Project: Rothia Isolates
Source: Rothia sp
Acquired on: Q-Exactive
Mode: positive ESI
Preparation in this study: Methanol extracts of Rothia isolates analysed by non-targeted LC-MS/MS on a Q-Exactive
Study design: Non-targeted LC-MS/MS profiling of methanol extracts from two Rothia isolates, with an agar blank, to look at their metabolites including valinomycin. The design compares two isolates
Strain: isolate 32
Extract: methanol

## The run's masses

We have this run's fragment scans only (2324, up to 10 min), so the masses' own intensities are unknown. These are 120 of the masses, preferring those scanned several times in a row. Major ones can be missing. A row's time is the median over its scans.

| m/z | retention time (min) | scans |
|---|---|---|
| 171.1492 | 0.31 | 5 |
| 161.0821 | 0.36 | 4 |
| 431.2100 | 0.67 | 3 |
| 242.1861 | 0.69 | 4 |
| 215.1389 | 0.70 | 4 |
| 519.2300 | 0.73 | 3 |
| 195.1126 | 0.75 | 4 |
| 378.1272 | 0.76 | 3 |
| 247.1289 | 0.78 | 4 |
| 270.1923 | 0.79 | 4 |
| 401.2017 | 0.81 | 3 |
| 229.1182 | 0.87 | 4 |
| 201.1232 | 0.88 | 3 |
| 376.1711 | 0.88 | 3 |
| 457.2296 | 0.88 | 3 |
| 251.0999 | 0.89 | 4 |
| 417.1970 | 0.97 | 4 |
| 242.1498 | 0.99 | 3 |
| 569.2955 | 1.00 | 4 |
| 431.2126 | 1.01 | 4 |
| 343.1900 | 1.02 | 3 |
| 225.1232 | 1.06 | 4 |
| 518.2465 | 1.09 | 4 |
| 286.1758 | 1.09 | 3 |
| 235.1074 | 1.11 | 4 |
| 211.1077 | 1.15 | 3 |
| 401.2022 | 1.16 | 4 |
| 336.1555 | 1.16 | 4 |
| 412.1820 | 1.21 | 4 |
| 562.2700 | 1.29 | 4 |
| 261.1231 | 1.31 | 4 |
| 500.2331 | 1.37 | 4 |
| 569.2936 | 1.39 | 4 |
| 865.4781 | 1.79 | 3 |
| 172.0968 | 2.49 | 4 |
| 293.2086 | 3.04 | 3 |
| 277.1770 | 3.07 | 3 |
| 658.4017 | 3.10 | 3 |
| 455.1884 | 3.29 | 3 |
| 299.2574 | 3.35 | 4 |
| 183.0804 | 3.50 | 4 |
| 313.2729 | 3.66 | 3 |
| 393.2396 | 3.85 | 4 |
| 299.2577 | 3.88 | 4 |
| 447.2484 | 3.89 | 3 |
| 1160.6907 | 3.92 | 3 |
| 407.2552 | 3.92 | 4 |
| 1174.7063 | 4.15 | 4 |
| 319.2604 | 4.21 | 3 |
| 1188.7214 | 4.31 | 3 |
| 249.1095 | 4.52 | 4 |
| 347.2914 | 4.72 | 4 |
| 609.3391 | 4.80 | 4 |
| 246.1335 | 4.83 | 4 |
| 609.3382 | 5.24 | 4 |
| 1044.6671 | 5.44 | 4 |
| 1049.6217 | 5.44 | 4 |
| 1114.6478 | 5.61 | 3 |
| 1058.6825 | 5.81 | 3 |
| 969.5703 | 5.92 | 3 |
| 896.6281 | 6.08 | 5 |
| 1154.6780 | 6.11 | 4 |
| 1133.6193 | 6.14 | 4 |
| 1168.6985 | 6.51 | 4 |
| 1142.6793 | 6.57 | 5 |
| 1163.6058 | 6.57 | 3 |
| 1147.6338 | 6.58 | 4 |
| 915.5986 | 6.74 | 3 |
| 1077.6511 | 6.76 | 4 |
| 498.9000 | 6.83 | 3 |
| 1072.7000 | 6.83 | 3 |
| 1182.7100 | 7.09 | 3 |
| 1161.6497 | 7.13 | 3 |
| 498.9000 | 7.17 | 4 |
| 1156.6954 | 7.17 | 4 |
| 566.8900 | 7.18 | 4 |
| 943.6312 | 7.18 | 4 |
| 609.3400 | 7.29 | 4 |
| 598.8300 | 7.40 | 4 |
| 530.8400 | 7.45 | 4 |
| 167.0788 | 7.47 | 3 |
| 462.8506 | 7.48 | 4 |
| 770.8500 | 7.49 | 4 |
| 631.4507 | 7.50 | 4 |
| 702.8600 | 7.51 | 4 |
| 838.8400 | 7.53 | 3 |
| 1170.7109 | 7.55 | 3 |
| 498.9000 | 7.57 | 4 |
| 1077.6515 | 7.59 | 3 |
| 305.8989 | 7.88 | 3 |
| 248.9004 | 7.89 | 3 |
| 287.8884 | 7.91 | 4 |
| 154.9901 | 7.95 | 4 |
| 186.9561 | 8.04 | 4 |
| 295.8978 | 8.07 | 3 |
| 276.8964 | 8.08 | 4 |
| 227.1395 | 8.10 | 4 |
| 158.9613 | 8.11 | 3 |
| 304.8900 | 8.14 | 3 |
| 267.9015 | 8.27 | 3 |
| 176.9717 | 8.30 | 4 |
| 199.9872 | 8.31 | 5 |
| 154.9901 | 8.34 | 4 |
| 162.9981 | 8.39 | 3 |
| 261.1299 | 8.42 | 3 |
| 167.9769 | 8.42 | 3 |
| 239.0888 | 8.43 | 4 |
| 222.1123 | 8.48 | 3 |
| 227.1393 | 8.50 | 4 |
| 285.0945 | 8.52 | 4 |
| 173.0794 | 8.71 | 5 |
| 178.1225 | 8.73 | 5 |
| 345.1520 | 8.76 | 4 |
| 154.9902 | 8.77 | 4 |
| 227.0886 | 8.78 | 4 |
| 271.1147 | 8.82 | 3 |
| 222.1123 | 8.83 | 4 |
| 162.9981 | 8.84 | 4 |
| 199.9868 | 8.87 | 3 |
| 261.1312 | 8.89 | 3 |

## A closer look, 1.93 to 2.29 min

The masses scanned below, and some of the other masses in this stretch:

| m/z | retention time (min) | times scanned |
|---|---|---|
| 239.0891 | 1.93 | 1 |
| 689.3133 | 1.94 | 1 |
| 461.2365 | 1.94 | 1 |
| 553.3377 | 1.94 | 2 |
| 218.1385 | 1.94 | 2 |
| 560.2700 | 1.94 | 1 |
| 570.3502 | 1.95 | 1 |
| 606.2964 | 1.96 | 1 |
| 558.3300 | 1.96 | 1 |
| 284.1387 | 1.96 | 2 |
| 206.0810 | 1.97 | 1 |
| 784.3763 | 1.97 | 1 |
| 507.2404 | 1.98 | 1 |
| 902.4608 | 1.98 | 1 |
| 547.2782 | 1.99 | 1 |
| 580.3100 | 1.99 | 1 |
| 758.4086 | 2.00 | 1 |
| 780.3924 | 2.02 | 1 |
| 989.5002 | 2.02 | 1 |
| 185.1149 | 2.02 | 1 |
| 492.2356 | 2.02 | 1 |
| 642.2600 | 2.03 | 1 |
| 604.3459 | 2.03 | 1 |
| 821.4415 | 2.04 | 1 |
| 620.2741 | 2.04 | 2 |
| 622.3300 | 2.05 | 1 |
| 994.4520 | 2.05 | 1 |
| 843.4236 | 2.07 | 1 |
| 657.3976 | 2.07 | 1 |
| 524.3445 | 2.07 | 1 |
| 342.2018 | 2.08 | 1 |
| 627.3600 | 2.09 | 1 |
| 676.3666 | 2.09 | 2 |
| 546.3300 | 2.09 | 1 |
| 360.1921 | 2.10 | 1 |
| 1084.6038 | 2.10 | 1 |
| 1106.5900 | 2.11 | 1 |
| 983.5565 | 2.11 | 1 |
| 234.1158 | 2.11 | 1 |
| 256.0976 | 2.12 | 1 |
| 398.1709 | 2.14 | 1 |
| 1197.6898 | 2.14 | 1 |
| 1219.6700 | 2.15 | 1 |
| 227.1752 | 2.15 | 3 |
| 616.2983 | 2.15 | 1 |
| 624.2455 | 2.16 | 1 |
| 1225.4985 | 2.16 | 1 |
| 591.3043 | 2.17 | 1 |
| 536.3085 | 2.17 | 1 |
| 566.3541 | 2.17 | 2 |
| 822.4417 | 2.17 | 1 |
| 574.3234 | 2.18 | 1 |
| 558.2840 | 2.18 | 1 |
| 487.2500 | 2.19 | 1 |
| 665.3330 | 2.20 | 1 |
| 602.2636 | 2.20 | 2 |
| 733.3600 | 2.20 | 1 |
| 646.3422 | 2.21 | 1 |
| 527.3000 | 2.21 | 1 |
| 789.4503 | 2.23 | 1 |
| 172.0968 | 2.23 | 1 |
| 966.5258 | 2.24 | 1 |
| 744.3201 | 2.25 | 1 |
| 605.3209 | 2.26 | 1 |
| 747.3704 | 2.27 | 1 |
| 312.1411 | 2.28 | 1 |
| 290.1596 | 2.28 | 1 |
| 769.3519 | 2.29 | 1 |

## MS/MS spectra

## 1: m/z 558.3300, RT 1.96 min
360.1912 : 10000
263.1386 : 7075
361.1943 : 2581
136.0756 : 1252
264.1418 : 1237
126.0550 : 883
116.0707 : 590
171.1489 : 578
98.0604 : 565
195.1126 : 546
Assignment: [M+H]+ of C29H43N5O6; probably CC(C)C(N)C(=O)NC(C(=O)N1CCCC1C(=O)N1CCCC1C(=O)NC(Cc1ccccc1)C(=O)O)C(C)C or a near isomer. Likely class: Polypeptides.
Fragment ions: m/z 360.1912 C19H26N3O4+ (loss of C10H18N2O2); m/z 263.1386 C14H19N2O3+; m/z 195.1126 C10H15N2O2+; m/z 171.1489 C9H19N2O+; m/z 136.0756 C8H10NO+; m/z 126.0550 C6H8NO2+; m/z 116.0707 C5H10NO2+; m/z 98.0604 C5H8NO+

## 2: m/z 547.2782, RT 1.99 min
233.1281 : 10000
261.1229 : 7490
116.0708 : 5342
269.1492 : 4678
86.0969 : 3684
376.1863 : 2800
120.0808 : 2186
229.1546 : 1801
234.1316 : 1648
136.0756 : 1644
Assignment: Low-mass fragments fit 136.0756 C8H10NO+, 120.0808 C8H10N+, 116.0708 C5H10NO2+, 86.0969 C5H12N+. Possible markers: 136.0756 (tyrosine immonium), 120.0808 (phenylalanine immonium), 86.0969 (leucine or isoleucine immonium). Formula: undetermined. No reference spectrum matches.

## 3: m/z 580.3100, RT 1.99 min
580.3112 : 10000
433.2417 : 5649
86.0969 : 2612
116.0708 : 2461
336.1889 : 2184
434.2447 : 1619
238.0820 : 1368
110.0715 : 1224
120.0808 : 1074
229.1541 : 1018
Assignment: Elutes with scan 1, and together they fit one molecule, C29H43N5O6, as [M+H]+ there and [M+Na]+ here. [M+Na]+ of C29H43N5O6; probably CC(C)C(N)C(=O)NC(C(=O)N1CCCC1C(=O)N1CCCC1C(=O)NC(Cc1ccccc1)C(=O)O)C(C)C or a near isomer. Likely class: Polypeptides. This ion alone may not settle the call.
Fragment ions: m/z 580.3112 precursor; m/z 433.2417 C20H34N4NaO5+ (loss of C9H9NO); m/z 238.0820 C10H12N3O4+; m/z 229.1541 C11H21N2O3+; m/z 120.0808 C8H10N+; m/z 116.0708 C5H10NO2+; m/z 110.0715 C5H8N3+; m/z 86.0969 C5H12N+

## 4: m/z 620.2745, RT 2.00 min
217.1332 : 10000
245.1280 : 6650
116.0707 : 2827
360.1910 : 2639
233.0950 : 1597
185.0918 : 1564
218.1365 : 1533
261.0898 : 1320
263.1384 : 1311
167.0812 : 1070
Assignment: Likely formula C29H41N5O8S ([M+H]+, ion C29H42N5O8S+).
Fragment ions: m/z 263.1384 C14H19N2O3+; m/z 261.0898 C10H17N2O4S+; m/z 245.1280 C14H17N2O2+; m/z 233.0950 C9H17N2O3S+; m/z 217.1332 C13H17N2O+; m/z 185.0918 C8H13N2O3+; m/z 167.0812 C8H11N2O2+; m/z 116.0707 C5H10NO2+
Possible structures for C29H41N5O8S [M+H]+ (probability): CSCCC(NC(=O)C(N)CCC(=O)O)C(=O)N1CCCC1C(=O)NC(Cc1ccccc1)C(=O)N1CCCC1C(=O)O (in silico) 23%; none of these 77%

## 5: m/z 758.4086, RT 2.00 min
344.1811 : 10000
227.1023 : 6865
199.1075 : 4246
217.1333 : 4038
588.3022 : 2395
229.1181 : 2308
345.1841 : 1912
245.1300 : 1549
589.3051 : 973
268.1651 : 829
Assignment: Likely formula C37H55N7O10 ([M+H]+, ion C37H56N7O10+).
Fragment ions: m/z 588.3022 C29H42N5O8+ (loss of C8H14N2O2); m/z 344.1811 C15H26N3O6+; m/z 268.1651 C13H22N3O3+; m/z 229.1181 C10H17N2O4+; m/z 227.1023 C10H15N2O4+; m/z 217.1333 C13H17N2O+; m/z 199.1075 C9H15N2O3+
Possible structures for C37H55N7O10 [M+H]+ (probability): CC(NC(=O)C(N)C(C)C)C(=O)N1CCCC1C(=O)NC(Cc1ccccc1)C(=O)N1CCCC1C(=O)NC(CCC(=O)O)C(=O)NC(C(=O)O)C(C)C (in silico) 22%; none of these 78%

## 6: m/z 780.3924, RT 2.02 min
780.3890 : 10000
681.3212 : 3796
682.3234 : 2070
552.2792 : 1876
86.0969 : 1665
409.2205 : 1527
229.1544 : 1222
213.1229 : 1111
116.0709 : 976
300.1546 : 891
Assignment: Elutes with scan 5, and the two masses fit one molecule, C37H55N7O10, as [M+H]+ there and [M+Na]+ here. That would make the ion C37H55N7NaO10+.
Fragment ions: m/z 780.3890 precursor; m/z 681.3212 C32H46N6NaO9+ (loss of C5H9NO); m/z 229.1544 C11H21N2O3+; m/z 213.1229 C10H17N2O3+; m/z 116.0709 C5H10NO2+; m/z 86.0969 C5H12N+
Possible structures for C37H55N7O10 [M+Na]+ (probability): CC(NC(=O)C(N)C(C)C)C(=O)N1CCCC1C(=O)NC(Cc1ccccc1)C(=O)N1CCCC1C(=O)NC(CCC(=O)O)C(=O)NC(C(=O)O)C(C)C (in silico) 15%; none of these 85%

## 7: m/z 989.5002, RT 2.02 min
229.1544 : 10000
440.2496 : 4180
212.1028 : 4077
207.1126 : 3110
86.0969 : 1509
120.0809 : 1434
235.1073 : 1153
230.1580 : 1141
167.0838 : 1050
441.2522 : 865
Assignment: Low-mass fragments fit 120.0809 C8H10N+, 86.0969 C5H12N+. Possible markers: 86.0969 (leucine or isoleucine immonium). Formula: undetermined. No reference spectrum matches.

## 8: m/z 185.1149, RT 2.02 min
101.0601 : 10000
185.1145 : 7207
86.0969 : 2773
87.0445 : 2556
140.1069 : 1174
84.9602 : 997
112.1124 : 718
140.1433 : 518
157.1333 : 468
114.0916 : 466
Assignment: Low-mass fragments fit 140.1069 C8H14NO+, 112.1124 C7H14N+. Formula: undetermined. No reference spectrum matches.

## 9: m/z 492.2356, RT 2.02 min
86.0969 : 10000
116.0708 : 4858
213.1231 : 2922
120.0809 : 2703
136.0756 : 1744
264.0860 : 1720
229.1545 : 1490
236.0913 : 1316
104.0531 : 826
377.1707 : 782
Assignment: Low-mass fragments fit 136.0756 C8H10NO+, 120.0809 C8H10N+, 116.0708 C5H10NO2+, 86.0969 C5H12N+. Possible markers: 136.0756 (tyrosine immonium), 120.0809 (phenylalanine immonium), 86.0969 (leucine or isoleucine immonium). Formula: undetermined. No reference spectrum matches.

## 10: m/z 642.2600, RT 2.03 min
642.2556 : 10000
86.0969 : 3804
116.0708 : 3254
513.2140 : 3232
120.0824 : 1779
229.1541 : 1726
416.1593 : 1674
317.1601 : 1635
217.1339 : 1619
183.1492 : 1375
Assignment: Low-mass fragments fit 116.0708 C5H10NO2+, 86.0969 C5H12N+. Possible markers: 86.0969 (leucine or isoleucine immonium). Formula: undetermined. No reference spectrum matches.

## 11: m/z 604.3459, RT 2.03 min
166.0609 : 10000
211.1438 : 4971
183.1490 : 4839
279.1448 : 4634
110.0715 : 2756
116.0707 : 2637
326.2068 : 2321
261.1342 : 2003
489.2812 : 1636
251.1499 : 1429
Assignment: Likely formula C29H45N7O7 ([M+H]+, ion C29H46N7O7+).
Fragment ions: m/z 489.2812 C24H37N6O5+ (loss of C5H9NO2); m/z 326.2068 C16H28N3O4+; m/z 251.1499 C12H19N4O2+; m/z 211.1438 C11H19N2O2+; m/z 183.1490 C10H19N2O+; m/z 166.0609 C7H8N3O2+; m/z 116.0707 C5H10NO2+; m/z 110.0715 C5H8N3+

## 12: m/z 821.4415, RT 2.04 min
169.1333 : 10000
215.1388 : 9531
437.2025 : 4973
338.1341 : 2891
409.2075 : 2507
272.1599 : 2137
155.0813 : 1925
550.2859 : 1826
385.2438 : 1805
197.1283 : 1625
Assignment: Likely formula C38H60N8O12 ([M+H]+, ion C38H61N8O12+).
Fragment ions: m/z 338.1341 C15H20N3O6+; m/z 272.1599 C12H22N3O4+; m/z 215.1388 C10H19N2O3+; m/z 197.1283 C10H17N2O2+; m/z 169.1333 C9H17N2O+; m/z 155.0813 C7H11N2O2+
Possible structures for C38H60N8O12 [M+H]+ (probability): CC(C)CC(NC(=O)C(NC(=O)C1CCCN1C(=O)C(CCC(=O)O)NC(=O)C1CCC(=O)N1)C(C)C)C(=O)NCC(=O)N1CCCC1C(=O)NC(C(=O)O)C(C)C (in silico) 20%; none of these 80%

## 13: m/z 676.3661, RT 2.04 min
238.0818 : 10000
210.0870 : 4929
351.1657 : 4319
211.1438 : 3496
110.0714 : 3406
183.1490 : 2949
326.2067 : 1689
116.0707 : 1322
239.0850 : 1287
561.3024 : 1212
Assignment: Likely formula C32H49N7O9 ([M+H]+, ion C32H50N7O9+).
Fragment ions: m/z 561.3024 C27H41N6O7+ (loss of C5H9NO2); m/z 326.2067 C16H28N3O4+; m/z 238.0818 C10H12N3O4+; m/z 211.1438 C11H19N2O2+; m/z 210.0870 C9H12N3O3+; m/z 183.1490 C10H19N2O+; m/z 116.0707 C5H10NO2+; m/z 110.0714 C5H8N3+

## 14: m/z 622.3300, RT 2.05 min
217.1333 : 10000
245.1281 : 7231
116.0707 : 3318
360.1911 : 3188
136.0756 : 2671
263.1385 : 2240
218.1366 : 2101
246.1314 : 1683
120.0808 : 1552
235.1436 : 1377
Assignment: Low-mass fragments fit 136.0756 C8H10NO+, 120.0808 C8H10N+, 116.0707 C5H10NO2+. Possible markers: 136.0756 (tyrosine immonium), 120.0808 (phenylalanine immonium). Formula: undetermined. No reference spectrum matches.

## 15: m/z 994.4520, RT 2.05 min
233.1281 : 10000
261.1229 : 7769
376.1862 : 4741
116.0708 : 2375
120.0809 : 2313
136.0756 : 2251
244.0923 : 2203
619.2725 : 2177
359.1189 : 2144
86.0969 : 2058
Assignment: Low-mass fragments fit 136.0756 C8H10NO+, 120.0809 C8H10N+, 116.0708 C5H10NO2+, 86.0969 C5H12N+. Possible markers: 136.0756 (tyrosine immonium), 120.0809 (phenylalanine immonium), 86.0969 (leucine or isoleucine immonium). Formula: undetermined. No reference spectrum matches.

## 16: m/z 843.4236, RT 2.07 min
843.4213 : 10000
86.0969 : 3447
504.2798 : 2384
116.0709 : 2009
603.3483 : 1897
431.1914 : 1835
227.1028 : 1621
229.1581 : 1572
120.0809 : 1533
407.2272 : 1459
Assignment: Appears at about the same time as scan 12, and together they fit one molecule, C38H60N8O12, as [M+H]+ there and [M+Na]+ here. The ion is then C38H60N8NaO12+.
Fragment ions: m/z 843.4213 precursor; m/z 229.1581 C16H21O+; m/z 227.1028 C10H15N2O4+; m/z 120.0809 C8H10N+; m/z 116.0709 C5H10NO2+; m/z 86.0969 C5H12N+

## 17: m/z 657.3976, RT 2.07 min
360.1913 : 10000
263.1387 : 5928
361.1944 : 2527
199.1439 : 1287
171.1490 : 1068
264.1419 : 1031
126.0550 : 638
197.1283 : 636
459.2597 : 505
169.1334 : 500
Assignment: [M+H]+ of C34H52N6O7; probably CC(C)C(N)C(=O)NC(C(=O)NC(C(=O)N1CCCC1C(=O)N1CCCC1C(=O)NC(Cc1ccccc1)C(=O)O)C(C)C)C(C)C or a near isomer.
Fragment ions: m/z 459.2597 C24H35N4O5+ (loss of C10H18N2O2); m/z 360.1913 C19H26N3O4+; m/z 263.1387 C14H19N2O3+; m/z 199.1439 C10H19N2O2+; m/z 197.1283 C10H17N2O2+; m/z 171.1490 C9H19N2O+; m/z 169.1334 C9H17N2O+; m/z 126.0550 C6H8NO2+

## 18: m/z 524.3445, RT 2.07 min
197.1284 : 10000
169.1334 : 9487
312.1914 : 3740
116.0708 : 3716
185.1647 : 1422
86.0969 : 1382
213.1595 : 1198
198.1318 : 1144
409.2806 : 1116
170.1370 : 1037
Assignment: [M+H]+ of C26H45N5O6; a weak lead is CC(C)CC(NC(=O)C(N)C(C)C)C(=O)N1CCCC1C(=O)NC(C(=O)N1CCCC1C(=O)O)C(C)C or something close to it.
Fragment ions: m/z 409.2806 C21H37N4O4+ (loss of C5H9NO2); m/z 312.1914 C15H26N3O4+; m/z 213.1595 C11H21N2O2+; m/z 197.1284 C10H17N2O2+; m/z 185.1647 C10H21N2O+; m/z 169.1334 C9H17N2O+; m/z 116.0708 C5H10NO2+; m/z 86.0969 C5H12N+

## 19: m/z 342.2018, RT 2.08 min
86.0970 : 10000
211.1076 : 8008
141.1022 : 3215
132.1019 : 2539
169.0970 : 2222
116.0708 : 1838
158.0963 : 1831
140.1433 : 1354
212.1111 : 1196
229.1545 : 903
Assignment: Ion formula probably C16H28N3O5+.
Fragment ions: m/z 229.1545 C11H21N2O3+ (loss of C5H7NO2); m/z 211.1076 C10H15N2O3+ (loss of C6H13NO2); m/z 169.0970 C8H13N2O2+ (loss of C8H15NO3); m/z 158.0963 C11H12N+; m/z 141.1022 C7H13N2O+; m/z 140.1433 C9H18N+; m/z 132.1019 C6H14NO2+; m/z 116.0708 C5H10NO2+; m/z 86.0970 C5H12N+

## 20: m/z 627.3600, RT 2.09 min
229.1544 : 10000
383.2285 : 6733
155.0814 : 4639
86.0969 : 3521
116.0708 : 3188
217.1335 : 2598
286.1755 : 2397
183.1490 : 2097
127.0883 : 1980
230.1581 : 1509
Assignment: Low-mass fragments fit 155.0814 C7H11N2O2+, 116.0708 C5H10NO2+, 86.0969 C5H12N+. Possible markers: 86.0969 (leucine or isoleucine immonium). Formula: undetermined. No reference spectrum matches.

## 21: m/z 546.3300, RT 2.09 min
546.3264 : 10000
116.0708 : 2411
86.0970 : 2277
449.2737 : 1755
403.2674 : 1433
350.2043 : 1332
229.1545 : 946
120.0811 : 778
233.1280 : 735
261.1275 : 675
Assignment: Low-mass fragments fit 120.0811 C8H10N+, 116.0708 C5H10NO2+, 86.0970 C5H12N+. Possible markers: 120.0811 (phenylalanine immonium), 86.0970 (leucine or isoleucine immonium). Formula: undetermined. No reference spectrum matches.

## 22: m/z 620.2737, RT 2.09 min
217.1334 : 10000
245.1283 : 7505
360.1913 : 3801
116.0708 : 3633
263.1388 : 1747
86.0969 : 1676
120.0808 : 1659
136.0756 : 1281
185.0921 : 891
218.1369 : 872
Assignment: Likely formula C29H41N5O8S ([M+H]+, ion C29H42N5O8S+).
Fragment ions: m/z 263.1388 C14H19N2O3+; m/z 245.1283 C14H17N2O2+; m/z 217.1334 C13H17N2O+; m/z 185.0921 C8H13N2O3+; m/z 136.0756 C8H10NO+; m/z 120.0808 C8H10N+; m/z 116.0708 C5H10NO2+; m/z 86.0969 C5H12N+
Possible structures for C29H41N5O8S [M+H]+ (probability): CSCCC(NC(=O)C(N)CCC(=O)O)C(=O)N1CCCC1C(=O)NC(Cc1ccccc1)C(=O)N1CCCC1C(=O)O (in silico) 22%; none of these 78%

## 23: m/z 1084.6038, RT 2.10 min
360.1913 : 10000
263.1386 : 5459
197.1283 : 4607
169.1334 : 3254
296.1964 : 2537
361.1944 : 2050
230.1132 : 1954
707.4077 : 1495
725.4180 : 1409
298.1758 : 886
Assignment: [M+H]+ of C52H81N11O14; a weak lead is CC(C)C(NC(=O)C(NC(=O)C1CCCN1C(=O)C(NC(=O)C(CCC(N)=O)NC(=O)C(N)C(C)O)C(C)O)C(C)C)C(=O)NC(C(=O)N1CCCC1C(=O)N1CCCC1C(=O)NC(Cc1ccccc1)C(=O)O)C(C)C or something close to it.
Fragment ions: m/z 360.1913 C19H26N3O4+; m/z 298.1758 C14H24N3O4+; m/z 296.1964 C15H26N3O3+; m/z 263.1386 C14H19N2O3+; m/z 230.1132 C9H16N3O4+; m/z 197.1283 C10H17N2O2+; m/z 169.1334 C9H17N2O+
Possible structures for C52H81N11O14 [M+H]+ (probability): CC(C)C(NC(=O)C(NC(=O)C1CCCN1C(=O)C(NC(=O)C(CCC(N)=O)NC(=O)C(N)C(C)O)C(C)O)C(C)C)C(=O)NC(C(=O)N1CCCC1C(=O)N1CCCC1C(=O)NC(Cc1ccccc1)C(=O)O)C(C)C 35%; none of these 65%

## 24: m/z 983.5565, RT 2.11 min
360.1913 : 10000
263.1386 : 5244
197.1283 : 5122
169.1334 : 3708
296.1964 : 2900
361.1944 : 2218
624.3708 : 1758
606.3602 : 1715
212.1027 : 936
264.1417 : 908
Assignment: Likely formula C48H74N10O12 ([M+H]+, ion C48H75N10O12+). Likely class: Polypeptides.
Fragment ions: m/z 360.1913 C19H26N3O4+; m/z 296.1964 C15H26N3O3+; m/z 263.1386 C14H19N2O3+; m/z 212.1027 C9H14N3O3+; m/z 197.1283 C10H17N2O2+; m/z 169.1334 C9H17N2O+

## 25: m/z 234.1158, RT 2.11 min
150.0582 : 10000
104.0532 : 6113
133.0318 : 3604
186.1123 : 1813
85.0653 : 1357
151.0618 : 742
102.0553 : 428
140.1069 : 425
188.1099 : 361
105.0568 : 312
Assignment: Likely formula C10H19NO3S ([M+H]+, ion C10H20NO3S+). Likely class: Carboxylic acids and derivatives.
Fragment ions: m/z 186.1123 C9H16NO3+ (loss of CH4S); m/z 150.0582 C5H12NO2S+ (loss of C5H8O); m/z 140.1069 C8H14NO+ (loss of C2H6O2S); m/z 133.0318 C5H9O2S+ (loss of C5H11NO); m/z 104.0532 C4H10NS+ (loss of C6H10O3); m/z 102.0553 C4H8NO2+ (loss of C6H12OS); m/z 85.0653 C5H9O+ (loss of C5H11NO2S)

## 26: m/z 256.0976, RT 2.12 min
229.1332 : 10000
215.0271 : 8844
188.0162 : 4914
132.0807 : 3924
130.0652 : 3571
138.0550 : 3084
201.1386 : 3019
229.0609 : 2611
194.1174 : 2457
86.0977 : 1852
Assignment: Appears at about the same time as scan 25, and the two masses fit one molecule, C10H19NO3S, as [M+H]+ there and [M+Na]+ here. Without that clue: Low-mass fragments fit 138.0550 C7H8NO2+, 132.0807 C9H10N+, 130.0652 C9H8N+. Possible markers: 130.0652 (indole methylene). Formula: undetermined. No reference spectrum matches.

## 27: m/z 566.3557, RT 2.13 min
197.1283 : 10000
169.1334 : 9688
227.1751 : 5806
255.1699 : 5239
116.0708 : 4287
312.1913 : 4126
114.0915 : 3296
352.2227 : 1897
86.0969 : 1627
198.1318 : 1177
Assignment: Likely formula C28H47N5O7 ([M+H]+, ion C28H48N5O7+). Likely class: Polypeptides.
Fragment ions: m/z 352.2227 C18H30N3O4+; m/z 312.1913 C15H26N3O4+; m/z 255.1699 C13H23N2O3+; m/z 227.1751 C12H23N2O2+; m/z 197.1283 C10H17N2O2+; m/z 169.1334 C9H17N2O+; m/z 116.0708 C5H10NO2+; m/z 114.0915 C6H12NO+; m/z 86.0969 C5H12N+

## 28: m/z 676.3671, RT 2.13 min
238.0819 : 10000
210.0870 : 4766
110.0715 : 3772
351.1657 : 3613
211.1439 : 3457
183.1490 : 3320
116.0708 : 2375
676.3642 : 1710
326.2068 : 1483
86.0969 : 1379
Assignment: Likely formula C32H49N7O9 ([M+H]+, ion C32H50N7O9+).
Fragment ions: m/z 676.3642 precursor; m/z 326.2068 C16H28N3O4+; m/z 238.0819 C10H12N3O4+; m/z 211.1439 C11H19N2O2+; m/z 210.0870 C9H12N3O3+; m/z 183.1490 C10H19N2O+; m/z 116.0708 C5H10NO2+; m/z 110.0715 C5H8N3+; m/z 86.0969 C5H12N+

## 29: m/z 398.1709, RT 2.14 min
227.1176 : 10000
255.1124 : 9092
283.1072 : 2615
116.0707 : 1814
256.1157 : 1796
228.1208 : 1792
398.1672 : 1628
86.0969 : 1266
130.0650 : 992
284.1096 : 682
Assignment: Likely formula C21H23N3O5 ([M+H]+, ion C21H24N3O5+).
Fragment ions: m/z 398.1672 precursor; m/z 283.1072 C16H15N2O3+ (loss of C5H9NO2); m/z 255.1124 C15H15N2O2+ (loss of C6H9NO3); m/z 227.1176 C14H15N2O+ (loss of C7H9NO4); m/z 130.0650 C9H8N+; m/z 116.0707 C5H10NO2+; m/z 86.0969 C5H12N+
Possible structures for C21H23N3O5 [M+H]+ (probability): O=C(Cc1c[nH]c2ccccc12)C(=O)N1CCCC1C(=O)N1CCCC1C(=O)O (in silico) 21%; none of these 79%

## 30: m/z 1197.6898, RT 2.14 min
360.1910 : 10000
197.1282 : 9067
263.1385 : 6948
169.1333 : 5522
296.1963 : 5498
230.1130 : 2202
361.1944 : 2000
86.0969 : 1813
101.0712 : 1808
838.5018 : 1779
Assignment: Low-mass fragments fit 169.1333 C9H17N2O+, 101.0712 C4H9N2O+, 86.0969 C5H12N+. Possible markers: 86.0969 (leucine or isoleucine immonium). Formula: undetermined. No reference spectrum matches.

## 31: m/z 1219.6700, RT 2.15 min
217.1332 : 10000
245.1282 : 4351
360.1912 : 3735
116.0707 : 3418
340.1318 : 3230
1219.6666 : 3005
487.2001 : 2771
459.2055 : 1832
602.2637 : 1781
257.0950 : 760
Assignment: Low-mass fragments fit 116.0707 C5H10NO2+. Formula: undetermined. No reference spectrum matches.

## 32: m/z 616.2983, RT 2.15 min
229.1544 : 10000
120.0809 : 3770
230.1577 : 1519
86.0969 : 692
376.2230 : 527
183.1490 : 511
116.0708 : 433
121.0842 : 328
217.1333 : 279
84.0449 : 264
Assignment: Likely formula C30H41N5O9 ([M+H]+, ion C30H42N5O9+).
Fragment ions: m/z 376.2230 C20H30N3O4+; m/z 229.1544 C11H21N2O3+; m/z 183.1490 C10H19N2O+; m/z 120.0809 C8H10N+; m/z 116.0708 C5H10NO2+; m/z 86.0969 C5H12N+
Possible structures for C30H41N5O9 [M+H]+ (probability): CCC(C)C(NC(=O)C1CCCN1C(=O)C(Cc1ccccc1)NC(=O)C(CCC(=O)O)NC(=O)C1CCC(=O)N1)C(=O)O (in silico) 7%; CC(C)CC(NC(=O)C1CCCN1C(=O)C(Cc1ccccc1)NC(=O)C(CCC(=O)O)NC(=O)C1CCC(=O)N1)C(=O)O (in silico) 4%; none of these 89%

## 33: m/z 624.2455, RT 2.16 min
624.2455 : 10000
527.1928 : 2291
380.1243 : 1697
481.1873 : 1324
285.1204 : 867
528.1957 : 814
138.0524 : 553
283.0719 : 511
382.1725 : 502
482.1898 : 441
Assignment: Likely formula C29H39N5O7S ([M+Na]+, ion C29H39N5NaO7S+).
Fragment ions: m/z 624.2455 precursor; m/z 527.1928 C24H32N4NaO6S+ (loss of C5H7NO); m/z 481.1873 C23H30N4NaO4S+ (loss of C6H9NO3); m/z 285.1204 C14H18N2NaO3+; m/z 138.0524 C5H9NNaO2+
Possible structures for C29H39N5O7S [M+Na]+ (probability): CSCCC(NC(=O)C1CCC(=O)N1)C(=O)N1CCCC1C(=O)NC(Cc1ccccc1)C(=O)N1CCCC1C(=O)O (in silico) 15%; none of these 85%

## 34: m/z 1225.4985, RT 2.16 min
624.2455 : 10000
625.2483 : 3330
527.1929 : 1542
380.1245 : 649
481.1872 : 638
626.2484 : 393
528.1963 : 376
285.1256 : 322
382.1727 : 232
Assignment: Comes out with scan 33, and the two masses fit one molecule, C29H39N5O7S, as [M+Na]+ there and [2M+Na]+ here. So this ion is probably C58H78N10NaO14S2+.

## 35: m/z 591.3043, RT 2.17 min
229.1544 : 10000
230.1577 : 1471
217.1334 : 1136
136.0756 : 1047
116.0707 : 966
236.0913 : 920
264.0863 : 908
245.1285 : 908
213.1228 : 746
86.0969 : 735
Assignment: Low-mass fragments fit 136.0756 C8H10NO+, 116.0707 C5H10NO2+, 86.0969 C5H12N+. Formula: undetermined. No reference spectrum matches.

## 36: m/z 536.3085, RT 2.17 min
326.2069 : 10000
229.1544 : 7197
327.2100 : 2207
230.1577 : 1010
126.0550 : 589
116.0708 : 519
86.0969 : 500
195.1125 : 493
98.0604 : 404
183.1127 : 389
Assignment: Likely formula C26H41N5O7 ([M+H]+, ion C26H42N5O7+).
Fragment ions: m/z 326.2069 C16H28N3O4+; m/z 229.1544 C11H21N2O3+; m/z 195.1125 C10H15N2O2+; m/z 126.0550 C6H8NO2+; m/z 116.0708 C5H10NO2+; m/z 98.0604 C5H8NO+; m/z 86.0969 C5H12N+
Possible structures for C26H41N5O7 [M+H]+ (probability): CCC(C)C(NC(=O)C1CCCN1C(=O)C1CCCN1C(=O)C(NC(=O)C1CCC(=O)N1)C(C)C)C(=O)O (in silico) 10%; CC(C)CC(NC(=O)C1CCCN1C(=O)C1CCCN1C(=O)C(NC(=O)C1CCC(=O)N1)C(C)C)C(=O)O (in silico) 6%; none of these 84%

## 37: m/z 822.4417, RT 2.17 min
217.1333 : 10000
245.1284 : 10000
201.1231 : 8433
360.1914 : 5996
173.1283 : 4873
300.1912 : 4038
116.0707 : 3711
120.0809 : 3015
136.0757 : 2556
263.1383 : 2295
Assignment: Likely formula C42H59N7O10 ([M+H]+, ion C42H60N7O10+). Likely class: Carboxylic acids and derivatives.
Fragment ions: m/z 360.1914 C19H26N3O4+; m/z 300.1912 C14H26N3O4+; m/z 263.1383 C14H19N2O3+; m/z 245.1284 C14H17N2O2+; m/z 217.1333 C13H17N2O+; m/z 201.1231 C9H17N2O3+; m/z 173.1283 C8H17N2O2+; m/z 136.0757 C8H10NO+; m/z 120.0809 C8H10N+; m/z 116.0707 C5H10NO2+
Possible structures for C42H59N7O10 [M+H]+ (probability): CC(C)CC(NC(=O)C(N)CO)C(=O)NC(C(=O)NC(Cc1ccc(O)cc1)C(=O)N1CCCC1C(=O)NC(Cc1ccccc1)C(=O)N1CCCC1C(=O)O)C(C)C (in silico) 8%; CCC(C)C(NC(=O)C(N)CO)C(=O)NC(C(=O)NC(Cc1ccc(O)cc1)C(=O)N1CCCC1C(=O)NC(Cc1ccccc1)C(=O)N1CCCC1C(=O)O)C(C)C (in silico) 3%; none of these 89%

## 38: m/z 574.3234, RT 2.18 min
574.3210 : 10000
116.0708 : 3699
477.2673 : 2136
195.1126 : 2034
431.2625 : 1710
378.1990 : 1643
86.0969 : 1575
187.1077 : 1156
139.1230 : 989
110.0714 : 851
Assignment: Low-mass fragments fit 139.1230 C8H15N2+, 116.0708 C5H10NO2+, 110.0714 C5H8N3+, 86.0969 C5H12N+. Possible markers: 110.0714 (histidine immonium), 86.0969 (leucine or isoleucine immonium). Formula: undetermined. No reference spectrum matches.

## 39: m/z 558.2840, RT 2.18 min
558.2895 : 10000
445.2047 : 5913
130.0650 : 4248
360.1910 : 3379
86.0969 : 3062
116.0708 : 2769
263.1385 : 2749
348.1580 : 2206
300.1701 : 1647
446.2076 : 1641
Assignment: Low-mass fragments fit 130.0650 C9H8N+, 116.0708 C5H10NO2+, 86.0969 C5H12N+. Possible markers: 130.0650 (indole methylene), 86.0969 (leucine or isoleucine immonium). Formula candidates: C26H44N3O8S+ 0.08. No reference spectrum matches.

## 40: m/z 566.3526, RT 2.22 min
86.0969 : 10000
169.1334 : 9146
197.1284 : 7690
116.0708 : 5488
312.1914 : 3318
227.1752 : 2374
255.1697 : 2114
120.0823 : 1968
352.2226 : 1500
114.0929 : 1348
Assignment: Likely formula C28H47N5O7 ([M+H]+, ion C28H48N5O7+).
Fragment ions: m/z 352.2226 C18H30N3O4+; m/z 312.1914 C15H26N3O4+; m/z 255.1697 C13H23N2O3+; m/z 227.1752 C12H23N2O2+; m/z 197.1284 C10H17N2O2+; m/z 169.1334 C9H17N2O+; m/z 116.0708 C5H10NO2+; m/z 86.0969 C5H12N+

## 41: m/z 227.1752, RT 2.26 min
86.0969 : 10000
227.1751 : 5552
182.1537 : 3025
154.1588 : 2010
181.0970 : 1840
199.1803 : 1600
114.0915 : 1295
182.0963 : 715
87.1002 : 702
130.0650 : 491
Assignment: Likely formula C12H22N2O2 ([M+H]+, ion C12H23N2O2+).
Fragment ions: m/z 227.1751 precursor; m/z 199.1803 C11H23N2O+ (loss of CO); m/z 182.1537 C11H20NO+ (loss of CH3NO); m/z 154.1588 C10H20N+ (loss of C2H3NO2); m/z 114.0915 C6H12NO+ (loss of C6H11NO); m/z 86.0969 C5H12N+ (loss of C7H11NO2)
Possible structures for C12H22N2O2 [M+H]+ (probability): Cyclo(L-leucyl-leucyl), CC(C)CC1NC(=O)C(CC(C)C)NC1=O 51%; Cyclo-(Leu-Ile), CCC(C)C1N=C(O)C(CC(C)C)N=C1O 4%; none of these 45%

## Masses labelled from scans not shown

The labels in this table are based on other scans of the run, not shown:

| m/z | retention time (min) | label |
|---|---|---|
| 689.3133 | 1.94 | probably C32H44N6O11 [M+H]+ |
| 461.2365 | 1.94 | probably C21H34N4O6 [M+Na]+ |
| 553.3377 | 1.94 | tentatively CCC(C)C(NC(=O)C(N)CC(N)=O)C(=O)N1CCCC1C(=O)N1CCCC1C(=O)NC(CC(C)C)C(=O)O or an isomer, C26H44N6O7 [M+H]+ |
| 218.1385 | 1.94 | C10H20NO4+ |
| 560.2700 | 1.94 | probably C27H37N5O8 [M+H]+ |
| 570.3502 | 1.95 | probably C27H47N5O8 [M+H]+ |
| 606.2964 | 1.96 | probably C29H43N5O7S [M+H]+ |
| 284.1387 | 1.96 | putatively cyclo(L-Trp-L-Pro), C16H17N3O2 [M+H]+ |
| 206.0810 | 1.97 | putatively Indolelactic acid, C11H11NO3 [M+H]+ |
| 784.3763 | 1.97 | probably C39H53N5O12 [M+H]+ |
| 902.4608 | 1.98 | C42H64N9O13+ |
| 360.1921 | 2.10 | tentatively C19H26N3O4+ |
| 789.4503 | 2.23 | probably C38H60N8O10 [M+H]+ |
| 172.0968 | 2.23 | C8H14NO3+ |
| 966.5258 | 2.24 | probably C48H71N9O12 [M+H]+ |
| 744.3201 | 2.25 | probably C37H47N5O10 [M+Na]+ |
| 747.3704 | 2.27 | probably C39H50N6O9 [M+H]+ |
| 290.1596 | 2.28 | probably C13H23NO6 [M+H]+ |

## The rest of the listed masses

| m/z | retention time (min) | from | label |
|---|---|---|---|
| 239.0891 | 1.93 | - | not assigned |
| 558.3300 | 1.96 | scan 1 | likely CC(C)C(N)C(=O)NC(C(=O)N1CCCC1C(=O)N1CCCC1C(=O)NC(Cc1ccccc1)C(=O)O)C(C)C or an isomer, C29H43N5O6 [M+H]+ |
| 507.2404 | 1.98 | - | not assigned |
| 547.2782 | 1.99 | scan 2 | not assigned |
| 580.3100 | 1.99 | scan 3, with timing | probably [M+Na]+ of the molecule that gives 558.3300 (C29H43N5O6) |
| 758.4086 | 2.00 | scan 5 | probably C37H55N7O10 [M+H]+ |
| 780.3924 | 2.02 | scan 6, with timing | probably [M+Na]+ of the molecule that gives 758.4086 (C37H55N7O10) |
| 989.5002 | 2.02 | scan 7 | not assigned |
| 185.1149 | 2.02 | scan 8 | not assigned |
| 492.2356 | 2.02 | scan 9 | not assigned |
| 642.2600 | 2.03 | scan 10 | not assigned |
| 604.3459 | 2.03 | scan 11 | probably C29H45N7O7 [M+H]+ |
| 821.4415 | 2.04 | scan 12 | probably C38H60N8O12 [M+H]+ |
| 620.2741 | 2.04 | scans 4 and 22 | probably C29H41N5O8S [M+H]+ |
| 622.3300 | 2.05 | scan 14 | not assigned |
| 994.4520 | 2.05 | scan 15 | not assigned |
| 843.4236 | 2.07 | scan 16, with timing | probably [M+Na]+ of the molecule that gives 821.4415 (C38H60N8O12) |
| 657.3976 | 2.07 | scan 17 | likely CC(C)C(N)C(=O)NC(C(=O)NC(C(=O)N1CCCC1C(=O)N1CCCC1C(=O)NC(Cc1ccccc1)C(=O)O)C(C)C)C(C)C or an isomer, C34H52N6O7 [M+H]+ |
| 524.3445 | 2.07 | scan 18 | tentatively CC(C)CC(NC(=O)C(N)C(C)C)C(=O)N1CCCC1C(=O)NC(C(=O)N1CCCC1C(=O)O)C(C)C or an isomer, C26H45N5O6 [M+H]+ |
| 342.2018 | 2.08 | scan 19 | tentatively C16H28N3O5+ |
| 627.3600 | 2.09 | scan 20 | not assigned |
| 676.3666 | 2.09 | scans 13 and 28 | probably C32H49N7O9 [M+H]+ |
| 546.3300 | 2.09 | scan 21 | not assigned |
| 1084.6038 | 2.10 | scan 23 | tentatively CC(C)C(NC(=O)C(NC(=O)C1CCCN1C(=O)C(NC(=O)C(CCC(N)=O)NC(=O)C(N)C(C)O)C(C)O)C(C)C)C(=O)NC(C(=O)N1CCCC1C(=O)N1CCCC1C(=O)NC(Cc1ccccc1)C(=O)O)C(C)C or an isomer, C52H81N11O14 [M+H]+ |
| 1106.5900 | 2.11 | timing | probably [M+Na]+ of the molecule that gives 1084.6038 (C52H81N11O14) |
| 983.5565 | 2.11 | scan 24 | probably C48H74N10O12 [M+H]+ |
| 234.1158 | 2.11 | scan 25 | probably C10H19NO3S [M+H]+ |
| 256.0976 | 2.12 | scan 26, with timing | probably [M+Na]+ of the molecule that gives 234.1158 (C10H19NO3S) |
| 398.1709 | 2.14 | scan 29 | probably C21H23N3O5 [M+H]+ |
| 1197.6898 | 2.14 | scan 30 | not assigned |
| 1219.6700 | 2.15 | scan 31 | not assigned |
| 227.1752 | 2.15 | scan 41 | probably C12H22N2O2 [M+H]+ |
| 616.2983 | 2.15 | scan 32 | probably C30H41N5O9 [M+H]+ |
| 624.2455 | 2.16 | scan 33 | probably C29H39N5O7S [M+Na]+ |
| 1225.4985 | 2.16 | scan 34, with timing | probably [2M+Na]+ of the molecule that gives 624.2455 (C29H39N5O7S) |
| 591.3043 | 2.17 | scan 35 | not assigned |
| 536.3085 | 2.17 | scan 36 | probably C26H41N5O7 [M+H]+ |
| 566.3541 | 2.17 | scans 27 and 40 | probably C28H47N5O7 [M+H]+ |
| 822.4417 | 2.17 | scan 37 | probably C42H59N7O10 [M+H]+ |
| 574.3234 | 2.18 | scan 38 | not assigned |
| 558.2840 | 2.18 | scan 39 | not assigned |
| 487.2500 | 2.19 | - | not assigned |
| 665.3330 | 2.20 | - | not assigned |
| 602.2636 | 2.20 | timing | probably [M+H]+ of the molecule that gives 624.2455 (C29H39N5O7S) |
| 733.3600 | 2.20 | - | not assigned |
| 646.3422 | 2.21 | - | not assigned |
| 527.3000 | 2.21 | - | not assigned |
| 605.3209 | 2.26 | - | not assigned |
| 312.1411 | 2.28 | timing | probably [M+Na]+ of the molecule that gives 290.1596 (C13H23NO6) |
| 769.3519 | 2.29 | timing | probably [M+Na]+ of the molecule that gives 747.3704 (C39H50N6O9) |

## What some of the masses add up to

- At 1.96 min, 2 masses probably come from one molecule, likely CC(C)C(N)C(=O)NC(C(=O)N1CCCC1C(=O)N1CCCC1C(=O)NC(Cc1ccccc1)C(=O)O)C(C)C or an isomer (C29H43N5O6): 558.3300 [M+H]+ and 580.3100 [M+Na]+.
- At 2.00 min, 2 masses probably come from one molecule, C37H55N7O10: 758.4086 [M+H]+ and 780.3924 [M+Na]+.
- At 2.04 min, 2 masses probably come from one molecule, C38H60N8O12: 821.4415 [M+H]+ and 843.4236 [M+Na]+.
- At 2.10 min, 2 masses probably come from one molecule, tentatively CC(C)C(NC(=O)C(NC(=O)C1CCCN1C(=O)C(NC(=O)C(CCC(N)=O)NC(=O)C(N)C(C)O)C(C)O)C(C)C)C(=O)NC(C(=O)N1CCCC1C(=O)N1CCCC1C(=O)NC(Cc1ccccc1)C(=O)O)C(C)C or an isomer (C52H81N11O14): 1084.6038 [M+H]+ and 1106.5900 [M+Na]+.
- At 2.11 min, 2 masses probably come from one molecule, C10H19NO3S: 234.1158 [M+H]+ and 256.0976 [M+Na]+.
- At 2.16 min, 3 masses probably come from one molecule, C29H39N5O7S: 624.2455 [M+Na]+, 602.2636 [M+H]+ and 1225.4985 [2M+Na]+.
- At 2.27 min, 2 masses probably come from one molecule, C39H50N6O9: 747.3704 [M+H]+ and 769.3519 [M+Na]+.
- At 2.28 min, 2 masses probably come from one molecule, C13H23NO6: 290.1596 [M+H]+ and 312.1411 [M+Na]+.